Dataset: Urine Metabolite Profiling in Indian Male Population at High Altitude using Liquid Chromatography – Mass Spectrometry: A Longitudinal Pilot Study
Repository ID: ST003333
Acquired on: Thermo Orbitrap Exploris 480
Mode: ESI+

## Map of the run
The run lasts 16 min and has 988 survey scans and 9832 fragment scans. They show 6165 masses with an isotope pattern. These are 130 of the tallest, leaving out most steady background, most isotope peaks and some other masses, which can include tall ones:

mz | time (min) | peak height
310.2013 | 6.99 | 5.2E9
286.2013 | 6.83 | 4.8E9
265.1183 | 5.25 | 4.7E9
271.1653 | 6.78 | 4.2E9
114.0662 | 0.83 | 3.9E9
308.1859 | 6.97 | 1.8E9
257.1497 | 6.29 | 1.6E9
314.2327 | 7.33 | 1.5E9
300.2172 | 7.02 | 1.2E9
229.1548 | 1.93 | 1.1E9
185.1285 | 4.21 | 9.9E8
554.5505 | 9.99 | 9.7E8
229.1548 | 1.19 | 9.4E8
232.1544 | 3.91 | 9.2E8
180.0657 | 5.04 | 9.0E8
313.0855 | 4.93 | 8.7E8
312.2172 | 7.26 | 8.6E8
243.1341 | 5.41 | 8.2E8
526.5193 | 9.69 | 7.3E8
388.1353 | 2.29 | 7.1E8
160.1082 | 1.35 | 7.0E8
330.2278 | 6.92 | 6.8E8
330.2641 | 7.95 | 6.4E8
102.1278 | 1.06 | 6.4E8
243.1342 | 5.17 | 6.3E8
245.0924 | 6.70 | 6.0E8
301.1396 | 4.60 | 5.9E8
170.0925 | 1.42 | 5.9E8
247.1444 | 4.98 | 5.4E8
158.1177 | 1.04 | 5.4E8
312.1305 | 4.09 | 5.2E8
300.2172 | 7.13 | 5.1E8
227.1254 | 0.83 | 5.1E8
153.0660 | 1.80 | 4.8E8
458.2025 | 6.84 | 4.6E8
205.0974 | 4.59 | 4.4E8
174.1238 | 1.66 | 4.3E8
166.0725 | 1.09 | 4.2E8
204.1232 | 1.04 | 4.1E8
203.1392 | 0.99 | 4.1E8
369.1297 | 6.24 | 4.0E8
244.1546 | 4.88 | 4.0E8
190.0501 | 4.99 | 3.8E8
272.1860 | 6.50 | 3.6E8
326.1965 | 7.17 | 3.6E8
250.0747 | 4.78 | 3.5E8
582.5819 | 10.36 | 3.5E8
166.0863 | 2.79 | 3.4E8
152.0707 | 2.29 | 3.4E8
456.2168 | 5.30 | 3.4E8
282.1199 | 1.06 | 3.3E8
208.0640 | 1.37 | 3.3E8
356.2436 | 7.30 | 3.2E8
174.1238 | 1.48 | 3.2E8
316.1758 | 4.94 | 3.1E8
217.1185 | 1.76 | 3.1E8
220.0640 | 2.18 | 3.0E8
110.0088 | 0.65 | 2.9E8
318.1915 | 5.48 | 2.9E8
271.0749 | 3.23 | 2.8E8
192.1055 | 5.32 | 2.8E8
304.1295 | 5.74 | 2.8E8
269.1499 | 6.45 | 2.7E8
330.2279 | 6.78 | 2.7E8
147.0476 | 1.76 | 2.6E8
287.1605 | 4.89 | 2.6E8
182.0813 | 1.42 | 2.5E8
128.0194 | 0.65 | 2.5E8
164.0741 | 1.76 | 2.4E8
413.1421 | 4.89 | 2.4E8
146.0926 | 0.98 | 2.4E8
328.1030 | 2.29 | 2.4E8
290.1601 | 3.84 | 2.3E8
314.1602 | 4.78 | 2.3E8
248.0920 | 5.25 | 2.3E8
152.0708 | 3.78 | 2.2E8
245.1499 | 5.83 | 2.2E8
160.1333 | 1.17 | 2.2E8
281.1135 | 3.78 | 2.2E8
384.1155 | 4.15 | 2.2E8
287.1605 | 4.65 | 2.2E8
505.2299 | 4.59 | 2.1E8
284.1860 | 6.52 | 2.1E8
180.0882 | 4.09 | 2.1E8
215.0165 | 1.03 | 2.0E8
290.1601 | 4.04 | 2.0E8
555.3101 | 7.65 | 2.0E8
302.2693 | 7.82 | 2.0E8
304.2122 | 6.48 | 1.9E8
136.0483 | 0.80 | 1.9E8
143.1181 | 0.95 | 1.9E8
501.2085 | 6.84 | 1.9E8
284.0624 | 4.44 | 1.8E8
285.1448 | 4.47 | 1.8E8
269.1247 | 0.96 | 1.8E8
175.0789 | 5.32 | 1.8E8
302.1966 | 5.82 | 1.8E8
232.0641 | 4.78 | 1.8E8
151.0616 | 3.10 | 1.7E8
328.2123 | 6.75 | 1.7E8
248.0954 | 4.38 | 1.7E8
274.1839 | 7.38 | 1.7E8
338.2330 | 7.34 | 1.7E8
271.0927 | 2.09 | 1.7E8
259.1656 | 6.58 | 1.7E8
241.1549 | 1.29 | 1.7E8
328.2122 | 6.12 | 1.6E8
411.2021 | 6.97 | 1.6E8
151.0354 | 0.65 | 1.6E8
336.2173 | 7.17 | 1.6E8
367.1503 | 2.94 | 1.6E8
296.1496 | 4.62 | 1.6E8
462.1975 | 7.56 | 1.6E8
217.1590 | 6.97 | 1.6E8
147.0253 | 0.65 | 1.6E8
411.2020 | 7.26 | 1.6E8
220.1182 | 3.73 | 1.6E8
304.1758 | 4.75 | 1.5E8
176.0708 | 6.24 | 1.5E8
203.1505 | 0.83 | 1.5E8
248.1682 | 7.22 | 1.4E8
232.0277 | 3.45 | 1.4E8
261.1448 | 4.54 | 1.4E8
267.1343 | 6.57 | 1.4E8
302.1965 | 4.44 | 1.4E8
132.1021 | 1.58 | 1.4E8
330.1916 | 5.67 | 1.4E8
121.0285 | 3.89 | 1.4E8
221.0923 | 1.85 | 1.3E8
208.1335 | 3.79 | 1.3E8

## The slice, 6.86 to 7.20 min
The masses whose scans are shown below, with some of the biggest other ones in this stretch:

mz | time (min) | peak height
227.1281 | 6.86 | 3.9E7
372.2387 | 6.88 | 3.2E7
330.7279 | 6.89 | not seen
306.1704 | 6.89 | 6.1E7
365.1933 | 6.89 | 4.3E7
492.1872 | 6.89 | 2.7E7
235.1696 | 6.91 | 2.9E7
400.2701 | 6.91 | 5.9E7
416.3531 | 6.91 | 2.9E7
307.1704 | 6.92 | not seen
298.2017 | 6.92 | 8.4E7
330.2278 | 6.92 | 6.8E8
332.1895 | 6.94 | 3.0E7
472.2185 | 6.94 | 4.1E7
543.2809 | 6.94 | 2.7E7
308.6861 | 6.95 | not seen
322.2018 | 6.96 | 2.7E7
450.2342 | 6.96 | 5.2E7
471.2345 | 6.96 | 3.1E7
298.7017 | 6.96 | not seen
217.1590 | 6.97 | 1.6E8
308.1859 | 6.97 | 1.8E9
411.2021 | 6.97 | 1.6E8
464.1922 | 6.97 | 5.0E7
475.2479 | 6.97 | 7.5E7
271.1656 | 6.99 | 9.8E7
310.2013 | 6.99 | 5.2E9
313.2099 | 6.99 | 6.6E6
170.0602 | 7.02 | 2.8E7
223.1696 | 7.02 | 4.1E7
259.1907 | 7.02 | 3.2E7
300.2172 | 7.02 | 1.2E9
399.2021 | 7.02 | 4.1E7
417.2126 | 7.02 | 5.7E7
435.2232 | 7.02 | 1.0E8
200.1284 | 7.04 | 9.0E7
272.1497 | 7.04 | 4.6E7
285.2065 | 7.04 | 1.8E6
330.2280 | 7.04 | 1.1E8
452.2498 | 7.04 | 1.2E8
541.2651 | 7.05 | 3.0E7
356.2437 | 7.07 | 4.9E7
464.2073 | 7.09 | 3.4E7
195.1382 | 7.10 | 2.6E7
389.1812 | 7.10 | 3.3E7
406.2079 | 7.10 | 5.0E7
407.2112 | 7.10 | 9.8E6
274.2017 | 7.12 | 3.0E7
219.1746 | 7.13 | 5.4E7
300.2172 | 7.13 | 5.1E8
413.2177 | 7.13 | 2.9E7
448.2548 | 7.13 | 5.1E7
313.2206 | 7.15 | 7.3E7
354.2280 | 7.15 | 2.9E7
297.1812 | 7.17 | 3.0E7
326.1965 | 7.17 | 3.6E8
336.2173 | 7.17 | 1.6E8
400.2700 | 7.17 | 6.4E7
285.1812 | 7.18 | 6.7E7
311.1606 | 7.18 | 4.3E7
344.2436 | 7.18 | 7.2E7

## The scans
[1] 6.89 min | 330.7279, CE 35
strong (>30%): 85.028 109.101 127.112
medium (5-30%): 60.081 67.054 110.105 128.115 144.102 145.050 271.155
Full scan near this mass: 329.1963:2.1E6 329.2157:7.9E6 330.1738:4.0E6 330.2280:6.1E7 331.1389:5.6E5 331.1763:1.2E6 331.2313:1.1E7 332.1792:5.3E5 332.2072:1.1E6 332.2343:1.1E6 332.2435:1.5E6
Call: By mass alone: 127.112 C8H15O+, 109.101 C8H13+, 85.028 C4H5O2+, 67.054 C5H7+, 60.081 C3H10N+. Commonly read as 85.028 (the acylcarnitine marker), though other structures fit.

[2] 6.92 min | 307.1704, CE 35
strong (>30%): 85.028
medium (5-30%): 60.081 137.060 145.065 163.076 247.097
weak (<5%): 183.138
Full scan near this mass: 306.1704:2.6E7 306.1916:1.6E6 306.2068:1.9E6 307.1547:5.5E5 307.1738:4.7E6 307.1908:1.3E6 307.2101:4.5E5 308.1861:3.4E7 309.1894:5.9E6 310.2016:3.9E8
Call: Candidate ion formulas, none certain: C21H23O2+ 0.26. By mass alone: 137.060 C8H9O2+, 85.028 C4H5O2+, 60.081 C3H10N+. Commonly read as 85.028 (the acylcarnitine marker), though other structures fit.

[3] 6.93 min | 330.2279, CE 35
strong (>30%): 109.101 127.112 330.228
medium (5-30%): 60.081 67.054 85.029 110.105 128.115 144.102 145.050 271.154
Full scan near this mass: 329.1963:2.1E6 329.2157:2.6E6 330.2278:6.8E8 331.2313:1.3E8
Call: Likely formula C17H31NO5 ([M+H]+, ion C17H32NO5+).
Peaks:
- 330.228 C17H32NO5+ precursor
- 271.154 C14H23O5+ (loss of C3H9N)
- 145.050 C6H9O4+ (loss of C11H23NO)
- 144.102 C7H14NO2+ (loss of C10H18O3)
- 127.112 C8H15O+
- 109.101 C8H13+
- 85.029 C4H5O2+
- 67.054 C5H7+
- 60.081 C3H10N+

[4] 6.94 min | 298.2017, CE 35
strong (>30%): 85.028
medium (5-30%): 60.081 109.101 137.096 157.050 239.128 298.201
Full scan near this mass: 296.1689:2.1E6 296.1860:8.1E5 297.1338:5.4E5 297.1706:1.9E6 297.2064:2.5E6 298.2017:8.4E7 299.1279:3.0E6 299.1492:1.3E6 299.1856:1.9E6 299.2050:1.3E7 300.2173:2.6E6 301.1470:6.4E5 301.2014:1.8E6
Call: Level 3: CAR 9:2 | C16H27NO4 | [M+H]+.
Peaks:
- 298.201 C16H28NO4+ precursor
- 239.128 C13H19O4+ (loss of C3H9N)
- 157.050 C7H9O4+ (loss of C9H19N)
- 137.096 C9H13O+ (loss of C7H15NO3)
- 109.101 C8H13+ (loss of C8H15NO4)
- 85.028 C4H5O2+
- 60.081 C3H10N+

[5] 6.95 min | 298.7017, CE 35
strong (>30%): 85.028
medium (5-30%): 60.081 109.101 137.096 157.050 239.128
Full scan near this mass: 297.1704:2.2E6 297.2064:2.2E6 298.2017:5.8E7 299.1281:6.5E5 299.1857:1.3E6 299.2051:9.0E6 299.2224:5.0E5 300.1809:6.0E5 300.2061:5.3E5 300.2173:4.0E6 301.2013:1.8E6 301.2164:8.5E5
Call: By mass alone: 85.028 C4H5O2+, 60.081 C3H10N+. Commonly read as 85.028 (the acylcarnitine marker), though other structures fit.

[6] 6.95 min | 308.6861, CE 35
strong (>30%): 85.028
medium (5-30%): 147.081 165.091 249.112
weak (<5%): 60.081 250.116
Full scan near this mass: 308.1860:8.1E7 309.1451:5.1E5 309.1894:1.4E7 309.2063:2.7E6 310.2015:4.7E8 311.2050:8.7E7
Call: By mass alone: 85.028 C4H5O2+. Commonly read as 85.028 (the acylcarnitine marker), though other structures fit.

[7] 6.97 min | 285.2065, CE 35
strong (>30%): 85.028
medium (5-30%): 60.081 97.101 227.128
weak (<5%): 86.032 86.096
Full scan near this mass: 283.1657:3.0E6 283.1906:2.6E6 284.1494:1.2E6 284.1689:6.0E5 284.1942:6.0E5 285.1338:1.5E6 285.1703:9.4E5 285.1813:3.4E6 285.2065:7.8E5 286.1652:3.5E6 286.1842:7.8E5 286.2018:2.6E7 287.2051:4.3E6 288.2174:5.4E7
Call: The ion is C16H29O4+.
Peaks:
- 227.128 C12H19O4+ (loss of C4H10)
- 97.101 C7H13+ (loss of C9H16O4)
- 85.028 C4H5O2+

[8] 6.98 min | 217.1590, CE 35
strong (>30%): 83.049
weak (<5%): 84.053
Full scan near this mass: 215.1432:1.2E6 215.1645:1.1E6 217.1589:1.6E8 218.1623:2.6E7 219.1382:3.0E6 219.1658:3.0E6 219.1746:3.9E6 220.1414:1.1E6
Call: The ion is C15H21O+.
Peaks:
- 83.049 C5H7O+ (loss of C10H14)

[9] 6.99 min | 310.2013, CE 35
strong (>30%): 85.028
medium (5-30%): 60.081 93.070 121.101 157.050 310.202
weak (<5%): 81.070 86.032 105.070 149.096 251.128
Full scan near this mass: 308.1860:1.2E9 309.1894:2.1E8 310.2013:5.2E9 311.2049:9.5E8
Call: acylcarnitine; CAR 10:3; C17H27NO4; [M+H]+. Double-bond position and branching are not determined.
Peaks:
- 310.202 C17H28NO4+ precursor
- 251.128 C14H19O4+ (loss of C3H9N)
- 157.050 C7H9O4+ (loss of C10H19N)
- 149.096 C10H13O+ (loss of C7H15NO3)
- 121.101 C9H13+ (loss of C8H15NO4)
- 105.070 C8H9+
- 93.070 C7H9+
- 85.028 C4H5O2+
- 81.070 C6H9+
- 60.081 C3H10N+

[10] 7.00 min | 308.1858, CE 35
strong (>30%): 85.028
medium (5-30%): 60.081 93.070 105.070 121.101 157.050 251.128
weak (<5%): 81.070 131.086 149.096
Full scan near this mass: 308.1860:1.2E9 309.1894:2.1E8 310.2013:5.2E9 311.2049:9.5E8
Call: The ion is C17H26NO4+.
Peaks:
- 251.128 C14H19O4+ (loss of C3H7N)
- 157.050 C7H9O4+ (loss of C10H17N)
- 149.096 C10H13O+ (loss of C7H13NO3)
- 131.086 C10H11+ (loss of C7H15NO4)
- 121.101 C9H13+ (loss of C8H13NO4)
- 105.070 C8H9+
- 93.070 C7H9+
- 85.028 C4H5O2+
- 81.070 C6H9+
- 60.081 C3H10N+

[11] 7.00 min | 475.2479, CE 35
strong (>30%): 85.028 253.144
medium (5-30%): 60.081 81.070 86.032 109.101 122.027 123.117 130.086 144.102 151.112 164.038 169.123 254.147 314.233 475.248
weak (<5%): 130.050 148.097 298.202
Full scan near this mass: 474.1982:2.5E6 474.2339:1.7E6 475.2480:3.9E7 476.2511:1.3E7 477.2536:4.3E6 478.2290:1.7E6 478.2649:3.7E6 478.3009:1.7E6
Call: Likely formula C22H38N2O7S ([M+H]+, ion C22H39N2O7S+).
Possible structures for C22H38N2O7S [M+H]+ (probability):
- CCCCCC=CC(CC(=O)OC(CC(=O)[O-])C[N+](C)(C)C)SCC(NC(C)=O)C(=O)O (in silico) (0.17)
- something else (0.83)
Peaks:
- 475.248 C22H39N2O7S+ precursor
- 314.233 C17H32NO4+ (loss of C5H7NO3S)
- 298.202 C16H28NO4+ (loss of C6H11NO3S)
- 253.144 C14H21O4+
- 169.123 C10H17O2+
- 164.038 C5H10NO3S+
- 151.112 C10H15O+
- 148.097 C6H14NO3+
- 144.102 C7H14NO2+
- 130.086 C6H12NO2+
- 130.050 C5H8NO3+
- 123.117 C9H15+
- 122.027 C3H8NO2S+
- 109.101 C8H13+
- 85.028 C4H5O2+
- 81.070 C6H9+
- 60.081 C3H10N+

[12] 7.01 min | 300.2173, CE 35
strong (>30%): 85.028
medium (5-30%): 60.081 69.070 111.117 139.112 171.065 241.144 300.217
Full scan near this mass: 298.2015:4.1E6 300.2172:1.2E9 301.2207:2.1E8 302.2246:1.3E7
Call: CAR 9:1, C16H29NO4, [M+H]+; acylcarnitine by its class-specific fragments.
Peaks:
- 300.217 C16H30NO4+ precursor
- 241.144 C13H21O4+ (loss of C3H9N)
- 171.065 C8H11O4+ (loss of C8H19N)
- 139.112 C9H15O+ (loss of C7H15NO3)
- 111.117 C8H15+ (loss of C8H15NO4)
- 85.028 C4H5O2+
- 69.070 C5H9+
- 60.081 C3H10N+

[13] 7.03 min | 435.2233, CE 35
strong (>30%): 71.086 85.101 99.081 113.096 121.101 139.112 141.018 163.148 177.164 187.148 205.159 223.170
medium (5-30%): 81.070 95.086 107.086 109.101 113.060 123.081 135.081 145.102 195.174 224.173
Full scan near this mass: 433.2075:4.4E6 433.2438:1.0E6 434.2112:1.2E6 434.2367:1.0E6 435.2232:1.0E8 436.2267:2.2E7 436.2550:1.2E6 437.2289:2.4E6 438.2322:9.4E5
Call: Likely formula C20H34O10 ([M+H]+, ion C20H35O10+).
Peaks:
- 223.170 C14H23O2+
- 205.159 C14H21O+
- 195.174 C13H23O+
- 187.148 C14H19+
- 177.164 C13H21+
- 163.148 C12H19+
- 145.102 C11H13+
- 141.018 C6H5O4+
- 139.112 C9H15O+
- 135.081 C9H11O+
- 123.081 C8H11O+
- 121.101 C9H13+
- 113.096 C7H13O+
- 113.060 C6H9O2+
- 109.101 C8H13+
- 107.086 C8H11+
- 99.081 C6H11O+
- 95.086 C7H11+
- 85.101 C6H13+
- 81.070 C6H9+
- 71.086 C5H11+

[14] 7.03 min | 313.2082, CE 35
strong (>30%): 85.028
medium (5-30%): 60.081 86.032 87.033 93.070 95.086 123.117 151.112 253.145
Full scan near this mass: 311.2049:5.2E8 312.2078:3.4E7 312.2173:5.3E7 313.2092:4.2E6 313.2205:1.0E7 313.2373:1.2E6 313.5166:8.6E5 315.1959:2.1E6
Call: By mass alone: 95.086 C7H11+, 93.070 C7H9+, 85.028 C4H5O2+, 60.081 C3H10N+. Commonly read as 85.028 (the acylcarnitine marker), though other structures fit. The spectrum may be mixed.

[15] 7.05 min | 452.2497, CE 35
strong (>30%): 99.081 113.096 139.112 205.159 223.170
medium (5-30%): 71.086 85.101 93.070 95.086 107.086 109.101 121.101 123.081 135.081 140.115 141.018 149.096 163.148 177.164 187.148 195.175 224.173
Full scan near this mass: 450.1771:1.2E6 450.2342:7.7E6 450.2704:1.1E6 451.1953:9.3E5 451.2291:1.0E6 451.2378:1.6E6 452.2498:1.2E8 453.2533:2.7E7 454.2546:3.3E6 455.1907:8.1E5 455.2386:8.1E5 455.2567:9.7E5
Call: Comes out with scan 13, and together they fit one molecule, C20H34O10, as [M+H]+ there and [M+NH4]+ here. The ion is then C20H38NO10+.
Peaks:
- 223.170 C14H23O2+
- 205.159 C14H21O+
- 195.175 C13H23O+
- 187.148 C14H19+
- 177.164 C13H21+
- 163.148 C12H19+
- 149.096 C10H13O+
- 141.018 C6H5O4+
- 139.112 C9H15O+
- 135.081 C9H11O+
- 123.081 C8H11O+
- 121.101 C9H13+
- 113.096 C7H13O+
- 109.101 C8H13+
- 107.086 C8H11+
- 99.081 C6H11O+
- 95.086 C7H11+
- 93.070 C7H9+
- 85.101 C6H13+
- 71.086 C5H11+

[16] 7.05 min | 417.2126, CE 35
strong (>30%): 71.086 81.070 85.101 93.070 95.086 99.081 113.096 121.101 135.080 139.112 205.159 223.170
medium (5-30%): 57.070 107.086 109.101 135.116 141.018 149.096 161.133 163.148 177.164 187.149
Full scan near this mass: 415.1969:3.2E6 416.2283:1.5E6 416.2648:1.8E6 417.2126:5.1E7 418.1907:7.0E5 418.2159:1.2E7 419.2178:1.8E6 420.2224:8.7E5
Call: Comes out with scan 13, and together they fit one molecule, C20H34O10, as [M+H]+ there and [M+H-H2O]+ here. That would make the ion C20H33O9+.
Peaks:
- 223.170 C14H23O2+ (loss of C6H10O7)
- 205.159 C14H21O+
- 187.149 C14H19+
- 177.164 C13H21+
- 163.148 C12H19+
- 161.133 C12H17+
- 149.096 C10H13O+
- 141.018 C6H5O4+
- 139.112 C9H15O+
- 135.116 C10H15+
- 135.080 C9H11O+
- 121.101 C9H13+
- 113.096 C7H13O+
- 109.101 C8H13+
- 107.086 C8H11+
- 99.081 C6H11O+
- 95.086 C7H11+
- 93.070 C7H9+
- 85.101 C6H13+
- 81.070 C6H9+
- 71.086 C5H11+
- 57.070 C4H9+

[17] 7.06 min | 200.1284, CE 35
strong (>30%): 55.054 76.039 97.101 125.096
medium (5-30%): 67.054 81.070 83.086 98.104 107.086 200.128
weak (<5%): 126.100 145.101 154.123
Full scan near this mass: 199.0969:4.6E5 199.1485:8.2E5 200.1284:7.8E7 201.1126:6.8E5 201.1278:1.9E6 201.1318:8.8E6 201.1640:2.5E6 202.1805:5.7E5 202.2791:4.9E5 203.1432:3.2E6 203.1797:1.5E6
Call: Level 3: related to the [M+H-H2O]+ ion of 3-hydroxynonanoyl glycine, CCCCCCC(O)CC(=O)NCC(=O)O, with -CH2 (-14.0157 Da). Ion formula C10H18NO3+. The scaffold is a hypothesis.
Peaks:
- 200.128 C10H18NO3+ precursor
- 154.123 C9H16NO+ (loss of CH2O2)
- 125.096 C8H13O+ (loss of C2H5NO2)
- 107.086 C8H11+ (loss of C2H7NO3)
- 97.101 C7H13+ (loss of C3H5NO3)
- 83.086 C6H11+ (loss of C4H7NO3)
- 81.070 C6H9+ (loss of C4H9NO3)
- 76.039 C2H6NO2+ (loss of C8H12O)
- 67.054 C5H7+ (loss of C5H11NO3)
- 55.054 C4H7+ (loss of C6H11NO3)

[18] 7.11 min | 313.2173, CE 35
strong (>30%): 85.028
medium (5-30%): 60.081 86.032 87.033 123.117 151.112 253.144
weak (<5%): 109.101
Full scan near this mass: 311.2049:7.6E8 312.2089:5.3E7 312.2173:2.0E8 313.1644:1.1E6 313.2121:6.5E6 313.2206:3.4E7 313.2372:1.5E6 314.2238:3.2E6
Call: Candidate ion formulas, none certain: C21H29O2+ 0.39. By mass alone: 151.112 C10H15O+, 123.117 C9H15+, 85.028 C4H5O2+, 60.081 C3H10N+. Commonly read as 85.028 (the acylcarnitine marker), though other structures fit.

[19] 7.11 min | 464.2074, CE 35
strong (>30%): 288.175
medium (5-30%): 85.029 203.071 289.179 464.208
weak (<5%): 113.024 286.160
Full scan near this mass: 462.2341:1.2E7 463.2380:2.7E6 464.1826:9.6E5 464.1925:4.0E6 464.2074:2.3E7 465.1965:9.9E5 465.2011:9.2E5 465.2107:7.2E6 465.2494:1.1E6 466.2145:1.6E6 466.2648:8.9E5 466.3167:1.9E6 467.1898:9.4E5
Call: Tentative composition C27H30NO6+.
Peaks:
- 464.208 C27H30NO6+ precursor
- 288.175 C21H22N+ (loss of C6H8O6)
- 286.160 C21H20N+ (loss of C6H10O6)
- 203.071 C12H11O3+
- 113.024 C5H5O3+
- 85.029 C4H5O2+

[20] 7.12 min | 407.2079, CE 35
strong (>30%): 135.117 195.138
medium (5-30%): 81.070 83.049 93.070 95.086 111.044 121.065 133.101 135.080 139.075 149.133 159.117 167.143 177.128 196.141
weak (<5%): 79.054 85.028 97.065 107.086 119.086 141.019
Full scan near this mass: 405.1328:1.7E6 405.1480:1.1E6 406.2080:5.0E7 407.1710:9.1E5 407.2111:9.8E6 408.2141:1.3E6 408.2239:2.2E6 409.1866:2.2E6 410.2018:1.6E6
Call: Candidate ion formulas, none certain: C22H31O7+ 0.31. By mass alone: 167.143 C11H19O+, 159.117 C12H15+, 149.133 C11H17+, 139.075 C8H11O2+, 135.117 C10H15+, 135.080 C9H11O+, 133.101 C10H13+, 121.065 C8H9O+, 111.044 C6H7O2+, 95.086 C7H11+, 93.070 C7H9+, 83.049 C5H7O+, 81.070 C6H9+.

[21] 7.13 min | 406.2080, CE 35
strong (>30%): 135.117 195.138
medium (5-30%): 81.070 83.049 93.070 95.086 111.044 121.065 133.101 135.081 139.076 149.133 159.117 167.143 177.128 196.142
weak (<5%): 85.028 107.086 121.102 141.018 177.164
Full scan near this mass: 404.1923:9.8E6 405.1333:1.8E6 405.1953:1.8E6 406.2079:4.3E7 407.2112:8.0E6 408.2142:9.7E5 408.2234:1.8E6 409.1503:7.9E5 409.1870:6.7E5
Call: Likely formula C18H28O9 ([M+NH4]+, ion C18H32NO9+).
Peaks:
- 195.138 C12H19O2+
- 177.164 C13H21+
- 177.128 C12H17O+
- 167.143 C11H19O+
- 159.117 C12H15+
- 149.133 C11H17+
- 141.018 C6H5O4+
- 139.076 C8H11O2+
- 135.117 C10H15+
- 135.081 C9H11O+
- 133.101 C10H13+
- 121.102 C9H13+
- 121.065 C8H9O+
- 111.044 C6H7O2+
- 107.086 C8H11+
- 95.086 C7H11+
- 93.070 C7H9+
- 85.028 C4H5O2+
- 83.049 C5H7O+
- 81.070 C6H9+

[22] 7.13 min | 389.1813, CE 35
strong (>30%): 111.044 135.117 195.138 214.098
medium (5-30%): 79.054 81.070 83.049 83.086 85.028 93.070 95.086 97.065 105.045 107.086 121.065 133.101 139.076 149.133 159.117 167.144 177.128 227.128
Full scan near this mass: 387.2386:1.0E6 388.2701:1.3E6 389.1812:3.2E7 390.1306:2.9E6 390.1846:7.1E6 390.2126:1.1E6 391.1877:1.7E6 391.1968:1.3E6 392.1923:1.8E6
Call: Comes out with scan 21, and the two masses fit one molecule, C18H28O9, as [M+NH4]+ there and [M+H]+ here. That would make the ion C18H29O9+.
Peaks:
- 227.128 C12H19O4+ (loss of C6H10O5)
- 195.138 C12H19O2+ (loss of C6H10O7)
- 177.128 C12H17O+
- 167.144 C11H19O+
- 159.117 C12H15+
- 149.133 C11H17+
- 139.076 C8H11O2+
- 135.117 C10H15+
- 133.101 C10H13+
- 121.065 C8H9O+
- 111.044 C6H7O2+
- 107.086 C8H11+
- 97.065 C6H9O+
- 95.086 C7H11+
- 93.070 C7H9+
- 85.028 C4H5O2+
- 83.086 C6H11+
- 83.049 C5H7O+
- 81.070 C6H9+
- 79.054 C6H7+

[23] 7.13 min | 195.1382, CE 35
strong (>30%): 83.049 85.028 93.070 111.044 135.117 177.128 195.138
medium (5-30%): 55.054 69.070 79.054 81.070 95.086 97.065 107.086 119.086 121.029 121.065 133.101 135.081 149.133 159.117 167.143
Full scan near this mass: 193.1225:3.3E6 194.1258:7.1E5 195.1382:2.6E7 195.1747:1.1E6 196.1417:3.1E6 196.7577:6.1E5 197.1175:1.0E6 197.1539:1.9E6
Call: Comes out with scan 21, whose fragments include this mass, so it may be a piece formed before the scan. Going by this scan only: The ion is C12H19O2+.
Peaks:
- 195.138 C12H19O2+ precursor
- 177.128 C12H17O+ (loss of H2O)
- 167.143 C11H19O+ (loss of CO)
- 159.117 C12H15+ (loss of 2 H2O)
- 149.133 C11H17+ (loss of CH2O2)
- 135.117 C10H15+ (loss of C2H4O2)
- 135.081 C9H11O+ (loss of C3H8O)
- 133.101 C10H13+ (loss of C2H6O2)
- 121.065 C8H9O+ (loss of C4H10O)
- 119.086 C9H11+ (loss of C3H8O2)
- 111.044 C6H7O2+ (loss of C6H12)
- 107.086 C8H11+ (loss of C4H8O2)
- 97.065 C6H9O+ (loss of C6H10O)
- 95.086 C7H11+ (loss of C5H8O2)
- 93.070 C7H9+ (loss of C5H10O2)
- 85.028 C4H5O2+ (loss of C8H14)
- 83.049 C5H7O+ (loss of C7H12O)
- 81.070 C6H9+ (loss of C6H10O2)
- 79.054 C6H7+ (loss of C6H12O2)
- 69.070 C5H9+ (loss of C7H10O2)
- 55.054 C4H7+ (loss of C8H12O2)

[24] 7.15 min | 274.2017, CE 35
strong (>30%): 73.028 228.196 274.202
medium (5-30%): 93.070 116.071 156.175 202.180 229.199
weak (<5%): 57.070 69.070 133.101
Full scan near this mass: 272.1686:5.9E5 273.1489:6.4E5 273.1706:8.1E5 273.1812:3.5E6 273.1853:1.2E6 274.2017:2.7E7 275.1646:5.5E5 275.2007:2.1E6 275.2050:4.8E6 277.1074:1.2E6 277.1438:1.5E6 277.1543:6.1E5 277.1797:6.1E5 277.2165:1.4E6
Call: The ion is C14H28NO4+. Likely class: Carboxylic acids and derivatives.
Peaks:
- 274.202 C14H28NO4+ precursor
- 228.196 C13H26NO2+ (loss of CH2O2)
- 202.180 C11H24NO2+ (loss of C3H4O2)
- 156.175 C10H22N+ (loss of C4H6O4)
- 133.101 C10H13+
- 116.071 C5H10NO2+ (loss of C9H18O2)
- 93.070 C7H9+
- 73.028 C3H5O2+
- 69.070 C5H9+
- 57.070 C4H9+

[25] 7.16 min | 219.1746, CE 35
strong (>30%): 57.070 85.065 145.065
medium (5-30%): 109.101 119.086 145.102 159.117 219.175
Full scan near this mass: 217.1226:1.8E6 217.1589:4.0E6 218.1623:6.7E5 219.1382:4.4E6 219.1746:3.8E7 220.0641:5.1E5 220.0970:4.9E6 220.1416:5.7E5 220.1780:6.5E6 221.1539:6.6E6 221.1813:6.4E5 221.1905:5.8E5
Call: The ion is C15H23O+. Much of the strong signal is not assigned to this ion.

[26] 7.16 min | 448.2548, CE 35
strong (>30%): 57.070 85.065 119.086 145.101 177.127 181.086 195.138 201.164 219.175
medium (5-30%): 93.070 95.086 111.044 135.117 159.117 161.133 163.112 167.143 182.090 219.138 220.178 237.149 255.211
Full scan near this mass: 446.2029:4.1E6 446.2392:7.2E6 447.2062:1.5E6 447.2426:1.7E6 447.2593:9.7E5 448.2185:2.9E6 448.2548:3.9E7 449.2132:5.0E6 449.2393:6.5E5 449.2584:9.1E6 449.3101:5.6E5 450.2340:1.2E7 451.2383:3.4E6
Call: Tentative composition C21H38NO9+.
Peaks:
- 255.211 C19H27+
- 237.149 C14H21O3+
- 219.175 C15H23O+
- 219.138 C14H19O2+
- 201.164 C15H21+
- 195.138 C12H19O2+
- 181.086 C10H13O3+
- 177.127 C12H17O+
- 167.143 C11H19O+
- 163.112 C11H15O+
- 161.133 C12H17+
- 159.117 C12H15+
- 145.101 C11H13+
- 135.117 C10H15+
- 119.086 C9H11+
- 111.044 C6H7O2+
- 95.086 C7H11+
- 93.070 C7H9+
- 85.065 C5H9O+
- 57.070 C4H9+

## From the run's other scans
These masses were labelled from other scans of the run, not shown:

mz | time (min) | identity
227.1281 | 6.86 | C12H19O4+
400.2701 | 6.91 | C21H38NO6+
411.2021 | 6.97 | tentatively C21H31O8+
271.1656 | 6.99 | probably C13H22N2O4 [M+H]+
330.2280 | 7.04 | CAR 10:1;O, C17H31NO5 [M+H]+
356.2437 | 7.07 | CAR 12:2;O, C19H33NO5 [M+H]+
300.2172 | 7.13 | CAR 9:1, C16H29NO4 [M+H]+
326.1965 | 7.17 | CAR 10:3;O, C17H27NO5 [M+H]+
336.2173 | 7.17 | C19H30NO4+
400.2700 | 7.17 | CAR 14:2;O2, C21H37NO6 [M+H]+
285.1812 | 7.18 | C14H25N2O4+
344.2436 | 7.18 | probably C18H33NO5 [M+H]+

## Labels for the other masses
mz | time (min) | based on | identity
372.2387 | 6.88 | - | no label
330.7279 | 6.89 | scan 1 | no label
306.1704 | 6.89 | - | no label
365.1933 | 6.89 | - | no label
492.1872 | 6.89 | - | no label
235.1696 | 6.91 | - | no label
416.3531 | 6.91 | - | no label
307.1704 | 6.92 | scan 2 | no label
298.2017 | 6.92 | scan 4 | CAR 9:2, C16H27NO4 [M+H]+
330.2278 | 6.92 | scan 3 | probably C17H31NO5 [M+H]+
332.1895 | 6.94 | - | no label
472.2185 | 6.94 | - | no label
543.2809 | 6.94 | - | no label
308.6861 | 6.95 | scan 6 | no label
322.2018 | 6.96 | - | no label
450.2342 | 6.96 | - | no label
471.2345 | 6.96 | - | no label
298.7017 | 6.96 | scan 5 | no label
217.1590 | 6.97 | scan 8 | C15H21O+
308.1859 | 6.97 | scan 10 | C17H26NO4+
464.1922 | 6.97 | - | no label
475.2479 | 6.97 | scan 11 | probably C22H38N2O7S [M+H]+
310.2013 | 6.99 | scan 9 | CAR 10:3, C17H27NO4 [M+H]+
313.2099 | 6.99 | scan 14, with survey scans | probably an isotope peak of 310.2013
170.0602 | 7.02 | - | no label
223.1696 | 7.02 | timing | probably an in-source fragment of the molecule that gives 452.2498 (C20H34O10)
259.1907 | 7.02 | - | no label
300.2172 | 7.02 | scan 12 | CAR 9:1, C16H29NO4 [M+H]+
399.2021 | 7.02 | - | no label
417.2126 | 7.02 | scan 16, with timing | probably [M+H-H2O]+ of the molecule that gives 452.2498 (C20H34O10)
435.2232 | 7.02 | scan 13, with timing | probably [M+H]+ of the molecule that gives 452.2498 (C20H34O10)
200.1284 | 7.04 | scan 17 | C10H18NO3+
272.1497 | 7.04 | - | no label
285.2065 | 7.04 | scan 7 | C16H29O4+
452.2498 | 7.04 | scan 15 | probably C20H34O10 [M+NH4]+
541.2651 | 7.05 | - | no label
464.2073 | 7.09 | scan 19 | tentatively C27H30NO6+
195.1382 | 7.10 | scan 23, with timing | C12H19O2+, probably an in-source fragment of the molecule that gives 406.2079 (C18H28O9)
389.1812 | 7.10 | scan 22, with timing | probably [M+H]+ of the molecule that gives 406.2079 (C18H28O9)
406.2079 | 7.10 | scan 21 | probably C18H28O9 [M+NH4]+
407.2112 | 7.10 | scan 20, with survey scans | probably an isotope peak of 406.2079
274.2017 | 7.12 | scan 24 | C14H28NO4+
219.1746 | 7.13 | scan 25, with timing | C15H23O+, probably an in-source fragment of the molecule that gives 448.2548 (tentatively C21H38NO9+)
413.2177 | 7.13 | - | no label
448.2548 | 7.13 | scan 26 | tentatively C21H38NO9+
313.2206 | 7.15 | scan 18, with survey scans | probably an isotope peak of 312.2172
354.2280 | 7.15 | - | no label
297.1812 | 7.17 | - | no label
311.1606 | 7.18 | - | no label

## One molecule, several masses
- At 7.04 min, 4 masses probably come from one molecule, C20H34O10: 452.2498 [M+NH4]+, 435.2232 [M+H]+, 417.2126 [M+H-H2O]+ and 223.1696 fragment.
- At 7.10 min, 3 masses probably come from one molecule, C18H28O9: 406.2079 [M+NH4]+, 389.1812 [M+H]+ and 195.1382 fragment.